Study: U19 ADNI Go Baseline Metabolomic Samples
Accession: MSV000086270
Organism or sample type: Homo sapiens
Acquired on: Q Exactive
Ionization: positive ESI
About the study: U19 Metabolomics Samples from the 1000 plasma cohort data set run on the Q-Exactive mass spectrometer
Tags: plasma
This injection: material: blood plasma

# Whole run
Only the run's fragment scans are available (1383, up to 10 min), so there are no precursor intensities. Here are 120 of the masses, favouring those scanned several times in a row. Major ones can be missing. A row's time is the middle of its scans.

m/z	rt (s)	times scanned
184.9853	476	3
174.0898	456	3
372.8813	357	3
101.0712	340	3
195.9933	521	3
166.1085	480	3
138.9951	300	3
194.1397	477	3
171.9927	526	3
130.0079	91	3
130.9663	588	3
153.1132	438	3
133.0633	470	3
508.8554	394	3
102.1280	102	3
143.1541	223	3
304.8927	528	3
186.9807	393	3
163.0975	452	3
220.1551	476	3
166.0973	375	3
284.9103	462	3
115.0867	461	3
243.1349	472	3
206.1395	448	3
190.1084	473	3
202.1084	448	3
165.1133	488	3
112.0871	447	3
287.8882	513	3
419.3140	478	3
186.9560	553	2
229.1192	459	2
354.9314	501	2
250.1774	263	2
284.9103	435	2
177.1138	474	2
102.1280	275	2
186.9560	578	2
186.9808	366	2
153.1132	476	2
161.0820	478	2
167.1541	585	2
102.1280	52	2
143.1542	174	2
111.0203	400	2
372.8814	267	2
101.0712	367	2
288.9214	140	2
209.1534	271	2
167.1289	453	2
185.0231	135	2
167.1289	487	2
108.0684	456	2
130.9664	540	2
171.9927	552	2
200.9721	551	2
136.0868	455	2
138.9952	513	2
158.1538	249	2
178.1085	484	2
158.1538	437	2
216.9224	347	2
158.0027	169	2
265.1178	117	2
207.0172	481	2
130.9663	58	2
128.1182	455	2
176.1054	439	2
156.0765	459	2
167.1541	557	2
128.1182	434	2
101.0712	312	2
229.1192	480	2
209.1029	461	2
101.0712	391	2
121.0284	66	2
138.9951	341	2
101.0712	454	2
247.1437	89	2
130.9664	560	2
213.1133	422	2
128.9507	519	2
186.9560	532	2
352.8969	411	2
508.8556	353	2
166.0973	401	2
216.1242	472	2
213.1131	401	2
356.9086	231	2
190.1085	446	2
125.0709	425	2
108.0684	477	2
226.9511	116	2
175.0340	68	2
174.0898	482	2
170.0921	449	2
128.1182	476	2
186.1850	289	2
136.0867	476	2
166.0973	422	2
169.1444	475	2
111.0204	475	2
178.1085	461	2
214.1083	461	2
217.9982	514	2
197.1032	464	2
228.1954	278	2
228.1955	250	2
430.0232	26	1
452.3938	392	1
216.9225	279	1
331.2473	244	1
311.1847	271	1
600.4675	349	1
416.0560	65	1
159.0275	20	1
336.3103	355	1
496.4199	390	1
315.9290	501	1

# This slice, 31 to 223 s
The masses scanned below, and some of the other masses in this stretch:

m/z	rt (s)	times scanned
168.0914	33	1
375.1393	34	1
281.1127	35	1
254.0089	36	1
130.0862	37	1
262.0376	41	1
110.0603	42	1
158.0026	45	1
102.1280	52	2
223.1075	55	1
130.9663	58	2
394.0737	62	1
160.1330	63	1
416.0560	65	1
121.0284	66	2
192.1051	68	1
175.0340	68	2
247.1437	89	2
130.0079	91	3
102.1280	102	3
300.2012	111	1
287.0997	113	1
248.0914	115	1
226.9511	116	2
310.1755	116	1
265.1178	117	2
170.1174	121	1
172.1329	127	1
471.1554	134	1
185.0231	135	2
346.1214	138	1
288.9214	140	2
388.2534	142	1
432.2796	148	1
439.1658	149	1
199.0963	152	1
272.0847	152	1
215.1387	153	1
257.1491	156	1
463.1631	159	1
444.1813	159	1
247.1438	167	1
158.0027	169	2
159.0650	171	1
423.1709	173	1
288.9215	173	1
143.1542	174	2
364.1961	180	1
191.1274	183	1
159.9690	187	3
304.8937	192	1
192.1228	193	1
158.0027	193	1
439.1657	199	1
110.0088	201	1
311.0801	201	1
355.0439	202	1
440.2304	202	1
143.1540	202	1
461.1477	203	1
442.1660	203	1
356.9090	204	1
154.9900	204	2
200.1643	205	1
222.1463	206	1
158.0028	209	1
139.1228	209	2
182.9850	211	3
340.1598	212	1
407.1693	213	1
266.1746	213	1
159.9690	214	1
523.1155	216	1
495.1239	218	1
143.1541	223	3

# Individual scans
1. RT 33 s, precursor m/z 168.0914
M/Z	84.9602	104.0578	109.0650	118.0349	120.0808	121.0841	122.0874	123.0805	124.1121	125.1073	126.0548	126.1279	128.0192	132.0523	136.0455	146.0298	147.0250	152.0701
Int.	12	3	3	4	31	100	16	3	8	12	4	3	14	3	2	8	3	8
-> Unknown.

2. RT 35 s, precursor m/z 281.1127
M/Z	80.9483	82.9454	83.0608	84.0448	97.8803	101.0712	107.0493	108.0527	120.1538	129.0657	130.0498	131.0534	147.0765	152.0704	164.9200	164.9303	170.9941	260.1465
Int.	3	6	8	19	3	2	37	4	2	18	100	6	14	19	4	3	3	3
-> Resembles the [M+H]+ spectrum of a known compound (NC(=O)CCC(NC(=O)CCc1ccccc1)C(=O)O, m/z 279.1339); the precursor differs by +O -CH2. Formula C13H16N2O5, [M+H]+. The scaffold is a hypothesis.

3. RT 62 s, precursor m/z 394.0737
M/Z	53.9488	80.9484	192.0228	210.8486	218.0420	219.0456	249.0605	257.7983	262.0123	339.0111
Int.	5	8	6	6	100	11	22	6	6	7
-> Likely formula C15H17NO10 ([M+Na]+, ion C15H17NNaO10+). This ion alone may not settle the call. Estimated probability 0.92.

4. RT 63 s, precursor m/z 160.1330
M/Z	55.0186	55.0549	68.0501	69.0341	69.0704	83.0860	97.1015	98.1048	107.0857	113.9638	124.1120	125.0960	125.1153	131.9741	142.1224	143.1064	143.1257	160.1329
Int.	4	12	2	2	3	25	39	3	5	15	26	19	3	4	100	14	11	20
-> C8H17NO2, seen as [M+H]+. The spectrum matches Pregabalin, CC(C)CC(CN)CC(=O)O (MSI level 2). Could also be 8-aminooctanoic acid (NCCCCCCCC(=O)O).

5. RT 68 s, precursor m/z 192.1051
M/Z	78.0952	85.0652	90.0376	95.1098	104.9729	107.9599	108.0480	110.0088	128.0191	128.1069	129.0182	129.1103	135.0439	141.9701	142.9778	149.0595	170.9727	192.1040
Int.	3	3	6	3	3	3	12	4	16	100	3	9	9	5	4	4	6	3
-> Ion formula probably C8H18NO2S+. The call may need more than this one scan. Estimated probability 0.66.

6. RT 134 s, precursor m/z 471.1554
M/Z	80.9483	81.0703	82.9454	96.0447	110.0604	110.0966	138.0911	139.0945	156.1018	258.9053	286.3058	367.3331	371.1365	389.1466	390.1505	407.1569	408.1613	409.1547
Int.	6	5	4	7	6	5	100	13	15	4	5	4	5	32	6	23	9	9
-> Low-mass fragments fit 156.1018 C8H14NO2+, 138.0911 C8H12NO+, 110.0604 C6H8NO+, 96.0447 C5H6NO+, 81.0703 C6H9+.

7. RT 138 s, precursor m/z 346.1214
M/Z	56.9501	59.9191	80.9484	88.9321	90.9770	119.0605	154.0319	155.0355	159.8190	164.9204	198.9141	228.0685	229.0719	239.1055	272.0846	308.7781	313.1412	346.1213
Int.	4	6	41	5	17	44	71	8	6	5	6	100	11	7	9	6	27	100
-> Likely formula C17H19N3O3S ([M+H]+, ion C17H20N3O3S+). Estimated probability 0.93. Class: Benzimidazoles.
Possible structures for C17H19N3O3S [M+H]+ (probability):
  Cc1c(OCC(O)CO)ccnc1CSc1nc2ccccc2[nH]1 (in silico), p=22%
  something else, p=78%

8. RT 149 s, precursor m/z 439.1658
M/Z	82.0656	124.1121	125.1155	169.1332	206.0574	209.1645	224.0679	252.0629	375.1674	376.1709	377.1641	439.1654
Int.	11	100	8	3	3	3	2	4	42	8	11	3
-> Low-mass fragments fit 124.1121 C8H14N+, 82.0656 C5H8N+. Formula candidates: C17H32N2O7PS+ 0.32.

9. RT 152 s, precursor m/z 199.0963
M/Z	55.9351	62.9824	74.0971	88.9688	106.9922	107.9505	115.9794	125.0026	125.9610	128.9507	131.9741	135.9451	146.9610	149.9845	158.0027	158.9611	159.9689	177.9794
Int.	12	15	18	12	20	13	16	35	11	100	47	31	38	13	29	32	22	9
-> Ion formula probably C10H15O4+. This scan alone may not settle the call. Some main peaks are unassigned, so the spectrum may be mixed.

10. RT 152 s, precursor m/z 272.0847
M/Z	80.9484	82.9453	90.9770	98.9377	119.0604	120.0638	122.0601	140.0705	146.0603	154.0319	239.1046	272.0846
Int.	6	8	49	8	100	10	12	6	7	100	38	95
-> Tentatively Cc1c(CSc2nc3ccccc3[nH]2)[nH]ccc1=O (C14H13N3OS, [M+H]+). Estimated probability 0.69. Class: Benzimidazoles.
Possible structures for C14H13N3OS [M+H]+ (probability):
  Cc1c(CSc2nc3ccccc3[nH]2)[nH]ccc1=O, p=69%
  something else, p=31%

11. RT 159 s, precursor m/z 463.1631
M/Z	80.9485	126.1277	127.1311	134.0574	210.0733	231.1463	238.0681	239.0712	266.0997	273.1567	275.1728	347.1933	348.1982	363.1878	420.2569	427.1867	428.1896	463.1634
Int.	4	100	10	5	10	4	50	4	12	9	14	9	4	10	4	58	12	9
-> Neutral losses: HCl to 427.1867. Low-mass fragments fit 126.1277 C8H16N+.

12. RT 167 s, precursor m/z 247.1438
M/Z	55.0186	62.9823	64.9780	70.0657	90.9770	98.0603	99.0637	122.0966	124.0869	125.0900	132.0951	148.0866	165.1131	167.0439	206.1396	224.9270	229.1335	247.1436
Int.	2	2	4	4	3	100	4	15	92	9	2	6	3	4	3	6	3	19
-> Composition C14H19N2O2+; not identified further. Estimated probability 0.92.

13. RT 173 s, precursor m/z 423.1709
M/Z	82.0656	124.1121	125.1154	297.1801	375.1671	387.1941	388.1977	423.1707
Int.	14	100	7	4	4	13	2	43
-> Likely formula C18H31ClN2O5S ([M+H]+, ion C18H32ClN2O5S+). Estimated probability 0.96. Class: Carboxylic acids and derivatives.

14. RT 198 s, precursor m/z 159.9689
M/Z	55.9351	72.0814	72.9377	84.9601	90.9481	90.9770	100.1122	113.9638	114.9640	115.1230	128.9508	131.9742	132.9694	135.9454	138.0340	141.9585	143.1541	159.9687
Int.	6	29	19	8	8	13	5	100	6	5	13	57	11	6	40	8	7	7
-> Likely inorganic or metal-containing ion. Estimated probability 0.80.

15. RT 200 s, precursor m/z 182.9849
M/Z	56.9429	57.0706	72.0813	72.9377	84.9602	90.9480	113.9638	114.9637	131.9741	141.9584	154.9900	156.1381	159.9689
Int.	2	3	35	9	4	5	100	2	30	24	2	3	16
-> Reads as iron adduct ion (FeC5H7N2O2+). Estimated probability 0.82.

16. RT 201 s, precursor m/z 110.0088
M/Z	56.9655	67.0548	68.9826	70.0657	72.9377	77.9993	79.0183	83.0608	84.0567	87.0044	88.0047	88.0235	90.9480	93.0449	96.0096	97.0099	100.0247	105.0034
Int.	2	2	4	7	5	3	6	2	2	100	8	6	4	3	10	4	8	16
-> Reads as magnesium adduct ion (MgC3H4NO2+). Estimated probability 0.94.

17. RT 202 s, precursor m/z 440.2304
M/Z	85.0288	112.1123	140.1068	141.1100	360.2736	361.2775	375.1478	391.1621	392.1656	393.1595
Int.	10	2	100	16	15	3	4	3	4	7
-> Neutral losses: SO3 to 360.2736. Low-mass fragments fit 140.1068 C8H14NO+, 85.0288 C4H5O2+. Formula candidates: C19H38NO8S+ 0.53.

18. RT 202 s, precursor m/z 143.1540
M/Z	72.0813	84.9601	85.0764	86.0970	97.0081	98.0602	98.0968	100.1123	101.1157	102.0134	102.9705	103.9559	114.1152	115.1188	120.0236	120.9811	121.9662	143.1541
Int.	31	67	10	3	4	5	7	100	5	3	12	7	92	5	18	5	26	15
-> Likely formula C8H18N2 ([M+H]+, ion C8H19N2+). Estimated probability 0.74.

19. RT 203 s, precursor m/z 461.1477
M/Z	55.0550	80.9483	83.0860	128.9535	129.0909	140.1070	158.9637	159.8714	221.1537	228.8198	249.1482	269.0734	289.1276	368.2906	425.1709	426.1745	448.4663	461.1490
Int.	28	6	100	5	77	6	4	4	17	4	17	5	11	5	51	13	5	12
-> Neutral losses: HCl to 425.1709. Low-mass fragments fit 140.1070 C8H14NO+, 129.0909 C7H13O2+, 83.0860 C6H11+.

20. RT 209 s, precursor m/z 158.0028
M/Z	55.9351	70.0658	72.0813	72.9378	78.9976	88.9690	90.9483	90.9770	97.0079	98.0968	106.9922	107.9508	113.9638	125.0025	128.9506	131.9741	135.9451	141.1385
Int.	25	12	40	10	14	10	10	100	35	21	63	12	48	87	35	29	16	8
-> Unassigned.

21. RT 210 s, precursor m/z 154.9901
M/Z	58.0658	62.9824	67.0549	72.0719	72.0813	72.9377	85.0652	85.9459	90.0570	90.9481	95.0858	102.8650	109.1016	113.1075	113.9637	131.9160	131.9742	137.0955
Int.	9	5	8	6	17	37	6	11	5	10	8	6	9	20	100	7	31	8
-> Reads as iron adduct ion (FeC4H7N2O+). Estimated probability 0.94.

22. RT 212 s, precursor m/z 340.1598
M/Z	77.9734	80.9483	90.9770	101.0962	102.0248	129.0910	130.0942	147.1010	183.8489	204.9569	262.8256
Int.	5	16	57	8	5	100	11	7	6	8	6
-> Low-mass fragments fit 129.0910 C7H13O2+, 101.0962 C6H13O+.

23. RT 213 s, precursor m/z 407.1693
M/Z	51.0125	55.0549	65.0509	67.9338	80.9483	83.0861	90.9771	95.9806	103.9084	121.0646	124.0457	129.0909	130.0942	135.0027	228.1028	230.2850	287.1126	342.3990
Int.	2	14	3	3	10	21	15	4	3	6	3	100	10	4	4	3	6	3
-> Ion formula probably C21H27O8+. Estimated probability 0.85.

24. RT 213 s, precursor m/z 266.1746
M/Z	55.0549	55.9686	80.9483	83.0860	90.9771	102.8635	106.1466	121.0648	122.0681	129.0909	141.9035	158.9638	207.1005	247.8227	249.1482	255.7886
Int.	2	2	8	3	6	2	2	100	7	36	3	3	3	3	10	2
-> Composition C15H24NO3+; not identified further. Estimated probability 1.00.

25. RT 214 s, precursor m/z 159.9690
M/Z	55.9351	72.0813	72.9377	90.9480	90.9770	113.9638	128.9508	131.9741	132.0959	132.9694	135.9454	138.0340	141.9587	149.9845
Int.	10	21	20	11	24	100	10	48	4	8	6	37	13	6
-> Likely inorganic or metal-containing ion. Estimated probability 0.80.

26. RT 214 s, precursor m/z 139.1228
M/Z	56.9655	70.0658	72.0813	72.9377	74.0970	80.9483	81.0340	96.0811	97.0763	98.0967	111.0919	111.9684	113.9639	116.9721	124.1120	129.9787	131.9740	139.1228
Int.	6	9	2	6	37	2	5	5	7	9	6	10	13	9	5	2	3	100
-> Neutral losses: C2H4 to 111.0919, C3H6 to 97.0763. Ion formula probably C8H15N2+. The call may need more than this one scan. Estimated probability 0.83.
Possible structures for C8H14N2 [M+H]+ (probability):
  5-methyl-6-propyl-2,3-dihydropyrazine, CCCC1=NCCN=C1C, p=15%
  5-methyl-6-propan-2-yl-2,3-dihydropyrazine, CC1=NCCN=C1C(C)C, p=3%
  something else, p=82%

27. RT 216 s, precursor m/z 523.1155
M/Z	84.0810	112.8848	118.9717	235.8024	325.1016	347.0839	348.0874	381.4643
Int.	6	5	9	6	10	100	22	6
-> Neutral losses: C6H8O6 to 347.0839. Low-mass fragments fit 84.0810 C5H10N+.

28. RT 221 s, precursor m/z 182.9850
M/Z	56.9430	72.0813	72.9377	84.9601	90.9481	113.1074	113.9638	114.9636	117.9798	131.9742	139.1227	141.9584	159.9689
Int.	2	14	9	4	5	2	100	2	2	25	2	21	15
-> Likely inorganic or metal-containing ion. Estimated probability 0.80.

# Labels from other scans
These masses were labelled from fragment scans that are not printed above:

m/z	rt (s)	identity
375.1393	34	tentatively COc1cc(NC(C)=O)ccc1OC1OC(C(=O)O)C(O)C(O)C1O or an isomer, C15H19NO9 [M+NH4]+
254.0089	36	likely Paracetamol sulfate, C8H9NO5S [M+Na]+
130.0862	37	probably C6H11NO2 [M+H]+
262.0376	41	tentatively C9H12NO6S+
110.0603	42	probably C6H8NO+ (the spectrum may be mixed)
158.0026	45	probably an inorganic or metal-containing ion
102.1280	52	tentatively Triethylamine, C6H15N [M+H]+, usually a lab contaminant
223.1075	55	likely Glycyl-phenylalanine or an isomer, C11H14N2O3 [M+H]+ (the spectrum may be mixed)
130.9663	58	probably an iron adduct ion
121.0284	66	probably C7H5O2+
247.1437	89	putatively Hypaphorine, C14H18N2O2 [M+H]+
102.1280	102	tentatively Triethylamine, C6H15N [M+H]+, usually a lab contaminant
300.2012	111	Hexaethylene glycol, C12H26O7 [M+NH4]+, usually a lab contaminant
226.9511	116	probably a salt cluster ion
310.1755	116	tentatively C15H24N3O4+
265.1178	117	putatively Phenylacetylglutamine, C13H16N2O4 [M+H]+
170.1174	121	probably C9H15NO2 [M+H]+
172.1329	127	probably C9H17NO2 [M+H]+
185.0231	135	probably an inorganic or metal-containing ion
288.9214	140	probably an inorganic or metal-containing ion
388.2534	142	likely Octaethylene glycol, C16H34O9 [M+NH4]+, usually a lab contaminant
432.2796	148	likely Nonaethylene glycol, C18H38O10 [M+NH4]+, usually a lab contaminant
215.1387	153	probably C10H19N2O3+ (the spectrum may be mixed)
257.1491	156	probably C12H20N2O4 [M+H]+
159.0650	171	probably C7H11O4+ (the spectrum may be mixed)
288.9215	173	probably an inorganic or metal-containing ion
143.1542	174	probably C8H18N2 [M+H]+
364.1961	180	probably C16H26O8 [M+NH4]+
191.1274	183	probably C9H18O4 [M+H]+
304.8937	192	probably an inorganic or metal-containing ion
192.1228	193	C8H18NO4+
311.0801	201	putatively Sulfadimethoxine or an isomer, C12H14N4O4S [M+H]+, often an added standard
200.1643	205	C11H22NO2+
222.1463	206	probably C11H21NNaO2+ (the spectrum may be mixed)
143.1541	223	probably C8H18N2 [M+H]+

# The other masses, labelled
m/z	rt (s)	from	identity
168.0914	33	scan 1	no label
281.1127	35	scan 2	probably C13H16N2O5 [M+H]+
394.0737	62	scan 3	probably C15H17NO10 [M+Na]+
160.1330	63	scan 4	putatively Pregabalin or an isomer, C8H17NO2 [M+H]+
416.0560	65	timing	probably [M+2Na-H]+ of the molecule that gives 394.0737 (C15H17NO10)
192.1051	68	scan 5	tentatively C8H18NO2S+
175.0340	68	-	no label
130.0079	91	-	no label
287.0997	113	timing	probably [M+Na]+ of the molecule that gives 265.1178 (putatively Phenylacetylglutamine)
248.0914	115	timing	probably [M+H-NH3]+ of the molecule that gives 265.1178 (putatively Phenylacetylglutamine)
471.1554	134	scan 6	no label
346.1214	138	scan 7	probably C17H19N3O3S [M+H]+
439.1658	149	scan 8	no label
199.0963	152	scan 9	tentatively C10H15O4+ (the spectrum may be mixed)
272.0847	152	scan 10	tentatively Cc1c(CSc2nc3ccccc3[nH]2)[nH]ccc1=O, C14H13N3OS [M+H]+
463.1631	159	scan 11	no label
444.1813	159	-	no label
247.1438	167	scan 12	C14H19N2O2+
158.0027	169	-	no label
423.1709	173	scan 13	probably C18H31ClN2O5S [M+H]+
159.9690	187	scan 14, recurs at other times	probably an inorganic or metal-containing ion (perhaps background, or a peak's tail)
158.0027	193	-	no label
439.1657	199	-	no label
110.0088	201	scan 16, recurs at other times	probably a magnesium adduct ion (perhaps background, or a peak's tail)
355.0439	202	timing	probably [M+2Na-H]+ of the molecule that gives 311.0801 (putatively Sulfadimethoxine or an isomer), often an added standard
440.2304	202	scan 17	no label
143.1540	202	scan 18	probably C8H18N2 [M+H]+
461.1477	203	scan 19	no label
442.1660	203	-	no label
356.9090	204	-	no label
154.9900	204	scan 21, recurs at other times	probably an iron adduct ion (perhaps background, or a peak's tail)
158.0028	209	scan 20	no label
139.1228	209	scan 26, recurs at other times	tentatively C8H15N2+ (perhaps background, or a peak's tail)
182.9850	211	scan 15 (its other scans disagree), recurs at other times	probably an iron adduct ion (perhaps background, or a peak's tail)
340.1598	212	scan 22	no label
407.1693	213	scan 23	tentatively C21H27O8+
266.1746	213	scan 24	C15H24NO3+
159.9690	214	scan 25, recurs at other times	probably an inorganic or metal-containing ion (perhaps background, or a peak's tail)
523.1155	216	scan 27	no label
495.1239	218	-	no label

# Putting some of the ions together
- At 62 s, 2 masses probably come from one molecule, C15H17NO10: 394.0737 [M+Na]+ and 416.0560 [M+2Na-H]+.
- At 117 s, 3 masses probably come from one molecule, putatively Phenylacetylglutamine (C13H16N2O4): 265.1178 [M+H]+, 287.0997 [M+Na]+ and 248.0914 [M+H-NH3]+.
- At 201 s, 2 masses probably come from one molecule, putatively Sulfadimethoxine or an isomer (C12H14N4O4S), often an added standard: 311.0801 [M+H]+ and 355.0439 [M+2Na-H]+.